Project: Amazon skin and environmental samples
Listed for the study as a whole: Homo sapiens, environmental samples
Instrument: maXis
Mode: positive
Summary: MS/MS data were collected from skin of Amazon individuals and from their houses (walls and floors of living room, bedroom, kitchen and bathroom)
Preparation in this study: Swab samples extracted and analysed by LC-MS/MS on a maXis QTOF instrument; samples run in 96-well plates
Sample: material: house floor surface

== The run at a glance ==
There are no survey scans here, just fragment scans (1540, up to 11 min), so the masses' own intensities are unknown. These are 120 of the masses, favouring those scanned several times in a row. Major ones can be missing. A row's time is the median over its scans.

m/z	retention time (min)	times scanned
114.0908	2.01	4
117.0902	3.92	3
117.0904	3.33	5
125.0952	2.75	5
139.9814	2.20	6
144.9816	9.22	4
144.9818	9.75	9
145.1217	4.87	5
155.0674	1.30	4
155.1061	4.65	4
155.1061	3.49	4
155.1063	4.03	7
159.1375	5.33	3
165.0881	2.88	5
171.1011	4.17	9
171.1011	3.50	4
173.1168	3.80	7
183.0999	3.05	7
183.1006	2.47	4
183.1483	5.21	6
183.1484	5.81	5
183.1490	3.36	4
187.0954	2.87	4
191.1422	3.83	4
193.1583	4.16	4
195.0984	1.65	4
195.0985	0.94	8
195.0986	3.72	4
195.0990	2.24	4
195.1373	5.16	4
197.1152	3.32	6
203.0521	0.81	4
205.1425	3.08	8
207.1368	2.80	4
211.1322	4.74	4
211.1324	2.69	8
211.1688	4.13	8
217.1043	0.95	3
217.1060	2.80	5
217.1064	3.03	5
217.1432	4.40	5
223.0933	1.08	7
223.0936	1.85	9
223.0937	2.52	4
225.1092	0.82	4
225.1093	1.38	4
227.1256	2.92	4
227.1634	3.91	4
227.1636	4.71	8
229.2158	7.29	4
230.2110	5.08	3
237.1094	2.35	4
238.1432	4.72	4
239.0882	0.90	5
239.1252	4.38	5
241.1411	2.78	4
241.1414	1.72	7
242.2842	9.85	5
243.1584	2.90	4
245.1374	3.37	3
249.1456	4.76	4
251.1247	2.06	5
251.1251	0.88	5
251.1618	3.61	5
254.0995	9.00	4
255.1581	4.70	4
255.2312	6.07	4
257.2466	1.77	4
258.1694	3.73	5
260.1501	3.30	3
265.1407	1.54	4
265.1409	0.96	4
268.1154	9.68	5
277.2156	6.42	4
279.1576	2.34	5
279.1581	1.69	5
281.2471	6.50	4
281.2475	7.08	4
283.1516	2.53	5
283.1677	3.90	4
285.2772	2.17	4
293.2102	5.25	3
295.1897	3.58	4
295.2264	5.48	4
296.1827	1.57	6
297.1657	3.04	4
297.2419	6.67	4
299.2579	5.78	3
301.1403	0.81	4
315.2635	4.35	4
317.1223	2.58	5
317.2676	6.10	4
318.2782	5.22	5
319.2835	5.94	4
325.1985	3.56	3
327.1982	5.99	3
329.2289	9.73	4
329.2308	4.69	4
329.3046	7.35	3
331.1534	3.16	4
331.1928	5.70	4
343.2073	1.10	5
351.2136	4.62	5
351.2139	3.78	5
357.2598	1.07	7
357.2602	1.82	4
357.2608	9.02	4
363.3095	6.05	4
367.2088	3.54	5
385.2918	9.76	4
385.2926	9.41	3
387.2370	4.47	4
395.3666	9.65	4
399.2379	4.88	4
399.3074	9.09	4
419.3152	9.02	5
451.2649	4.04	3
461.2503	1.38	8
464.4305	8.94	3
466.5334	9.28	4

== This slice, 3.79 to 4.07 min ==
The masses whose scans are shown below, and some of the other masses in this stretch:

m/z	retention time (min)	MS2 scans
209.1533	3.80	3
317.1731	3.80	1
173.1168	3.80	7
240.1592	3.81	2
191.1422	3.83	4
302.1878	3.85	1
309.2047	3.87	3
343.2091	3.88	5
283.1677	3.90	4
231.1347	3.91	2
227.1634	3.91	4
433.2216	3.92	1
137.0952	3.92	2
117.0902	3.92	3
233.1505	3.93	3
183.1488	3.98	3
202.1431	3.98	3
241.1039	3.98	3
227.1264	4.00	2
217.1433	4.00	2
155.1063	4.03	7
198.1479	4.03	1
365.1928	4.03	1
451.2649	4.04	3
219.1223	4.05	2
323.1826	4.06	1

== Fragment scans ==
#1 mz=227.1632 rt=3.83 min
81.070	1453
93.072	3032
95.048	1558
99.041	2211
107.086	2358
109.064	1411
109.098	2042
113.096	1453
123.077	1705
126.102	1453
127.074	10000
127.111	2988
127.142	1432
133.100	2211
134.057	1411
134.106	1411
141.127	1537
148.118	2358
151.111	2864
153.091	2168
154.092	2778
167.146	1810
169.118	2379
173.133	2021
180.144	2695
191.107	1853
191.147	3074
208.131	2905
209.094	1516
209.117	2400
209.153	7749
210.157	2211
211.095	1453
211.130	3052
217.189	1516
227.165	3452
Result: The ion is C13H23O3+. This scan alone may not settle the call. Much of the strong signal is not assigned to this ion.

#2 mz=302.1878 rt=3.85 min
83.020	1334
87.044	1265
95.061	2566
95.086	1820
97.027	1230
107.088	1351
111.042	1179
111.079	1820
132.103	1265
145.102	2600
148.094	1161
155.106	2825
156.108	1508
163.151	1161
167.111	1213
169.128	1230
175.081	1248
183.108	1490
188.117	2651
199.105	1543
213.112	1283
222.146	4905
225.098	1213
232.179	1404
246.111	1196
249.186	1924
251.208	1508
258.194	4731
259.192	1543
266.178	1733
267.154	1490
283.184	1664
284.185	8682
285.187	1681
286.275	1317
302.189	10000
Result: By mass alone: 95.086 C7H11+, 95.061 C5H7N2+, 87.044 C4H7O2+. Formula: undetermined. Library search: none.

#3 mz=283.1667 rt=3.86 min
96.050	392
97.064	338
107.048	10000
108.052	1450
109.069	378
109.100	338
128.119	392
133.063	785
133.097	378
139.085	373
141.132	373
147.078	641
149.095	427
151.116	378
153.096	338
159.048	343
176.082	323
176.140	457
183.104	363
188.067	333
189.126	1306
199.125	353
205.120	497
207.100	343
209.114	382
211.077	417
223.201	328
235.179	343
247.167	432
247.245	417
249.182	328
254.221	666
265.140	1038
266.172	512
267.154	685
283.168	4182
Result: Ion formula probably C17H24NaO2+. This scan alone may not settle the call. Estimated probability 0.67.
Peak formulas, by exact mass:
107.048 = C7H7O+ (loss of C10H17NaO)
133.063 = C7H10NaO+ (loss of C10H14O)
147.078 = C8H12NaO+ (loss of C9H12O)
149.095 = C10H13O+ (loss of C7H11NaO)
189.126 = C13H17O+ (loss of C4H7NaO)
205.120 = C11H18NaO2+ (loss of C6H6)
283.168 = C17H24NaO2+ (precursor)

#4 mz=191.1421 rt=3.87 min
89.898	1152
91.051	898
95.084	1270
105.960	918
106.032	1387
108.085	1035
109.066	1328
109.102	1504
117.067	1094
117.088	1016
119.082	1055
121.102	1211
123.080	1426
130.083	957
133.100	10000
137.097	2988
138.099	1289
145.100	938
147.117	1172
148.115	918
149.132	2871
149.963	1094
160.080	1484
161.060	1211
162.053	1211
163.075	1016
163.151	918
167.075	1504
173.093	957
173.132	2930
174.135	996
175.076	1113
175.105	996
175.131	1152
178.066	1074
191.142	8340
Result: Ion formula probably C13H19O+. This scan alone may not settle the call. Estimated probability 0.81.
Peak formulas, by exact mass:
109.102 = C8H13+ (loss of C5H6O)
121.102 = C9H13+ (loss of C4H6O)
123.080 = C8H11O+ (loss of C5H8)
133.100 = C10H13+ (loss of C3H6O)
137.097 = C9H13O+ (loss of C4H6)
145.100 = C11H13+ (loss of C2H6O)
147.117 = C11H15+ (loss of C2H4O)
149.132 = C11H17+ (loss of C2H2O)
173.132 = C13H17+ (loss of H2O)
191.142 = C13H19O+ (precursor)

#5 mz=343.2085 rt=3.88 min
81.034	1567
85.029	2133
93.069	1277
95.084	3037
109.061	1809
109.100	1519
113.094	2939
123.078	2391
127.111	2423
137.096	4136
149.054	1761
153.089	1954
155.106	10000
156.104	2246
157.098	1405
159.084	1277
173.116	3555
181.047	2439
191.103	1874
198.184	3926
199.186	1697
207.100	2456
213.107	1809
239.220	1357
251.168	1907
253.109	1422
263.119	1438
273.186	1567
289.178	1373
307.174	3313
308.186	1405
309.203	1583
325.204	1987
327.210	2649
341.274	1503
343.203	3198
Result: By mass alone: 93.069 C7H9+, 85.029 C4H5O2+, 81.034 C5H5O+. Formula: undetermined. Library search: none.

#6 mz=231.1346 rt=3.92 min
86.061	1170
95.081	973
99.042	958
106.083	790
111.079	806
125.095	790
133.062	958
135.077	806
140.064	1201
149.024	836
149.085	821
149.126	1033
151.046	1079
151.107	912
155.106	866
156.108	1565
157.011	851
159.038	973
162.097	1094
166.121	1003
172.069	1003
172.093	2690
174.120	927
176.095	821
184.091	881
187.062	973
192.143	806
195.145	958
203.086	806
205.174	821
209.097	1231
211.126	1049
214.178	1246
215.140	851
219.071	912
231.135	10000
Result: Ion formula probably C13H20NaO2+. This ion alone may not settle the call. Much of the strong signal is not assigned to this ion.

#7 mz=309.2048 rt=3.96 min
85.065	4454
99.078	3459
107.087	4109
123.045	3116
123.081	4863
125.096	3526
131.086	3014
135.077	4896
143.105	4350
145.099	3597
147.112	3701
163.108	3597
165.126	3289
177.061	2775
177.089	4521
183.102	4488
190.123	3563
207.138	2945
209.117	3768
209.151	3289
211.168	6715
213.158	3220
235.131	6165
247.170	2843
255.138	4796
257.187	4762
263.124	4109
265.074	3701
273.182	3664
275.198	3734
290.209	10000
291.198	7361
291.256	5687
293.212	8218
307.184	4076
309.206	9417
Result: Ion formula probably C18H29O4+. This scan alone may not settle the call.

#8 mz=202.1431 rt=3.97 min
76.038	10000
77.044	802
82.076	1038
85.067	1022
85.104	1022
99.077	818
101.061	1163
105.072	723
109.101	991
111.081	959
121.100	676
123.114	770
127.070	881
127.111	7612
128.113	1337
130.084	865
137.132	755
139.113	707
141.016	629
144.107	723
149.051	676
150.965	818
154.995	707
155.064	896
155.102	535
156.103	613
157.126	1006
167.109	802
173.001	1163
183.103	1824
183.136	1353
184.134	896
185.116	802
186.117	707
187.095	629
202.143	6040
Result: Likely formula C10H19NO3 ([M+H]+, ion C10H20NO3+).

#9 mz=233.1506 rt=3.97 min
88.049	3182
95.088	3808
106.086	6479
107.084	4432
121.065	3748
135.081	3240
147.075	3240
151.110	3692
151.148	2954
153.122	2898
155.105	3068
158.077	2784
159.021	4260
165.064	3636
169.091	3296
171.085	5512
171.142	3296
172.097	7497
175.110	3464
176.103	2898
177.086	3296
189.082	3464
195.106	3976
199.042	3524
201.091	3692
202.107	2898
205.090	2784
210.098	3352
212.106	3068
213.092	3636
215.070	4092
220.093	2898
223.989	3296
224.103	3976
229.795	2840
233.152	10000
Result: The ion is C13H22NaO2+. This ion alone may not settle the call. Much of the strong signal is not assigned to this ion.

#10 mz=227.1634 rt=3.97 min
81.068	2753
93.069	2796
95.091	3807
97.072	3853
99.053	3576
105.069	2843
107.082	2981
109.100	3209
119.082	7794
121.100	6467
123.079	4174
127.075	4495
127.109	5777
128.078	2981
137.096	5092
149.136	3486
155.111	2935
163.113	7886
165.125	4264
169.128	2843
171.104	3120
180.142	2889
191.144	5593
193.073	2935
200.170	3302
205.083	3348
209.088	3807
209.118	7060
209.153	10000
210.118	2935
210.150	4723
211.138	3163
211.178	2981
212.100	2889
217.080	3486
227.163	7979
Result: Ion formula probably C13H23O3+. Much of the strong signal is not assigned to this ion.

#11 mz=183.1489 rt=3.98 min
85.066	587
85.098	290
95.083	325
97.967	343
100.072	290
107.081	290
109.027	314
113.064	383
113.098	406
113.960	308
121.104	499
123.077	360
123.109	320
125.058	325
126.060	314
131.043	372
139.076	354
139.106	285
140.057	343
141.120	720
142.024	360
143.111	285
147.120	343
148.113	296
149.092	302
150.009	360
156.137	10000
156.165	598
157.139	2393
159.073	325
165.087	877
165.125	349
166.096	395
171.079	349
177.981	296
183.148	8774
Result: Likely formula C10H18N2O ([M+H]+, ion C10H19N2O+).

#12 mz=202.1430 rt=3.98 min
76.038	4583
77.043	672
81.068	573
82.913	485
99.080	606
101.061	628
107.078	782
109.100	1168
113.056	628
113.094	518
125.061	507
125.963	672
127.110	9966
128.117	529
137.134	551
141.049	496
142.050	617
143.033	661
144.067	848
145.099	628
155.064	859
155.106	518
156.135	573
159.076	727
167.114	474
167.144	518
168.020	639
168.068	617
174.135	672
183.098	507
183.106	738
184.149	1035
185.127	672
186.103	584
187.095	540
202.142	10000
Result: The ion is C10H20NO3+.

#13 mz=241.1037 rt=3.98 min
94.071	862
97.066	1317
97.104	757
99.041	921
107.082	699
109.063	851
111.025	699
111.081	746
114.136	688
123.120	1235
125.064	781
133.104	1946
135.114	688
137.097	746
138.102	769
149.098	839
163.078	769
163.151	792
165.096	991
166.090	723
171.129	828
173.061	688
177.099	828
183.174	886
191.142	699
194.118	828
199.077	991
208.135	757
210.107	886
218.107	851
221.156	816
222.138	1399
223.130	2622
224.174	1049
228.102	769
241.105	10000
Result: By mass alone: 111.081 C7H11O+. Formula: undetermined. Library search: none.

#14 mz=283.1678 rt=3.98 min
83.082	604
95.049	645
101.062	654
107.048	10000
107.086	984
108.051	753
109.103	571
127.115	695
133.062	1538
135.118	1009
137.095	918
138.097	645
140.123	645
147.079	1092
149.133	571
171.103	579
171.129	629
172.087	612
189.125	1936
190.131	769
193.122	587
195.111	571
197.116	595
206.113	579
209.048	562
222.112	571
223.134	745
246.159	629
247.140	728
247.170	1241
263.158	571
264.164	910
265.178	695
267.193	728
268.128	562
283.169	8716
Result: By mass alone: 149.133 C11H17+, 107.086 C8H11+. Tentative formulas, best first: C19H23O2+ 0.20. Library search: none.

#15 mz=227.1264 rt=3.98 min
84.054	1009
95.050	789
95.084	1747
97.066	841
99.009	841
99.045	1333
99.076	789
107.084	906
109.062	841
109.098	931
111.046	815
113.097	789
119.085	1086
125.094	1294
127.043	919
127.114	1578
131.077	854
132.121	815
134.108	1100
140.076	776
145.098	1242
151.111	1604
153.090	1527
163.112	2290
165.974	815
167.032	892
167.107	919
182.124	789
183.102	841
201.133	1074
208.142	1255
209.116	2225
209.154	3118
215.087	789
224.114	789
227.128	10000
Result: The ion is C12H19O4+. This scan alone may not settle the call.

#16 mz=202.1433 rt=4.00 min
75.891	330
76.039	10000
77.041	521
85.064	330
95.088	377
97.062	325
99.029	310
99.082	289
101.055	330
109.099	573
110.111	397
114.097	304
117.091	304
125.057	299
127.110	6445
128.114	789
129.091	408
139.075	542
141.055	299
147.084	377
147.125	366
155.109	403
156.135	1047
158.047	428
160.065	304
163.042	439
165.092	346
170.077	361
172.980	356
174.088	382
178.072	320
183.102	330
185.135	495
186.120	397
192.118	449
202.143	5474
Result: [M+H]+ of C10H19NO3; best candidate, uncertain: Capryloylglycine, CCCCCCCC(=O)NCC(=O)O. Estimated probability 0.52. Class: Carboxylic acids and derivatives. This scan alone may not settle the call.
Possible structures for C10H19NO3 [M+H]+ (probability):
52% Capryloylglycine, CCCCCCCC(=O)NCC(=O)O
48% none of these
Peak formulas, by exact mass:
76.039 = C2H6NO2+ (loss of C8H14O)
129.091 = C7H13O2+ (loss of C3H7NO)
139.075 = C8H11O2+
202.143 = C10H20NO3+ (precursor)

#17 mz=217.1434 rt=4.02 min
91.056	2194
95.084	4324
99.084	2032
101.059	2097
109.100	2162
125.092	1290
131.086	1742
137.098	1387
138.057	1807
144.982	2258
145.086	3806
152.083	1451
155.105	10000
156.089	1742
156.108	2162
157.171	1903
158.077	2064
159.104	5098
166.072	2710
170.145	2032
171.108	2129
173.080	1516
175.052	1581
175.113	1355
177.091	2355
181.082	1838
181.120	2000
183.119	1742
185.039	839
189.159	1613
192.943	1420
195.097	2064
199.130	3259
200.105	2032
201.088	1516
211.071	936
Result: Ion formula probably C11H21O4+. Much of the strong signal is not assigned to this ion.

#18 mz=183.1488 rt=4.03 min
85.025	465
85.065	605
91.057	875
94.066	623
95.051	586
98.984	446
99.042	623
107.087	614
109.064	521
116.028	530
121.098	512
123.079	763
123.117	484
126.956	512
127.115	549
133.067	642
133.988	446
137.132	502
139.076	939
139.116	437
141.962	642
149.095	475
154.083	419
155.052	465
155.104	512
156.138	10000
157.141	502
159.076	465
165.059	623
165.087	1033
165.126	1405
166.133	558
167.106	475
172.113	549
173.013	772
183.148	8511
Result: Ion formula probably C10H19N2O+. Estimated probability 0.65.
Peak formulas, by exact mass:
85.065 = C5H9O+ (loss of C5H10N2)
94.066 = C6H8N+ (loss of C4H11NO)
109.064 = C7H9O+ (loss of C3H10N2)
123.079 = C8H11O+ (loss of C2H8N2)
123.117 = C9H15+ (loss of CH4N2O)
156.138 = C9H18NO+ (loss of HCN)
183.148 = C10H19N2O+ (precursor)

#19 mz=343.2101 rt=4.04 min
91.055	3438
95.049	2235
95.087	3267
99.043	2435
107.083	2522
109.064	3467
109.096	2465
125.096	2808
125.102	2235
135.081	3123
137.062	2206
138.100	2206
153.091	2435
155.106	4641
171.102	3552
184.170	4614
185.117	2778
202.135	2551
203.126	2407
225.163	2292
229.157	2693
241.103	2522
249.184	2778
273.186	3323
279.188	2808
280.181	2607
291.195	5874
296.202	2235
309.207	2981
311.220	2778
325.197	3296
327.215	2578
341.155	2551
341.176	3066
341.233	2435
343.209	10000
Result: Ion formula probably C18H31O6+. This scan alone may not settle the call.

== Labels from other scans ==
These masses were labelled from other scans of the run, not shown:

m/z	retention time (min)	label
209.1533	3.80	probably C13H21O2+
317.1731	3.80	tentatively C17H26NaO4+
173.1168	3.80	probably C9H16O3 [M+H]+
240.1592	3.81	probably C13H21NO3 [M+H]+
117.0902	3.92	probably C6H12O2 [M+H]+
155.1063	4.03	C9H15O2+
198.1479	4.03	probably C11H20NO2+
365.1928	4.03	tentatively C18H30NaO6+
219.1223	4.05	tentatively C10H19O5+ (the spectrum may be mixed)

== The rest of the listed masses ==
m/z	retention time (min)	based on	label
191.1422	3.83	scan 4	tentatively C13H19O+
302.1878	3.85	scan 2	unknown
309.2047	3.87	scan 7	tentatively C18H29O4+
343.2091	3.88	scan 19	tentatively C18H31O6+
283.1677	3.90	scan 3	tentatively C17H24NaO2+
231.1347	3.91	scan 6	tentatively C13H20NaO2+ (the spectrum may be mixed)
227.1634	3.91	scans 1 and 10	probably C13H23O3+ (the spectrum may be mixed)
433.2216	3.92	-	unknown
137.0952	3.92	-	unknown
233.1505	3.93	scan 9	probably C13H22NaO2+ (the spectrum may be mixed)
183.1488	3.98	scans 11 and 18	probably C10H18N2O [M+H]+
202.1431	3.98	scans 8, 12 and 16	tentatively Capryloylglycine, C10H19NO3 [M+H]+
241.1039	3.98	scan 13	unknown
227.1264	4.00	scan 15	probably C12H19O4+
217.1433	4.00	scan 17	tentatively C11H21O4+ (the spectrum may be mixed)
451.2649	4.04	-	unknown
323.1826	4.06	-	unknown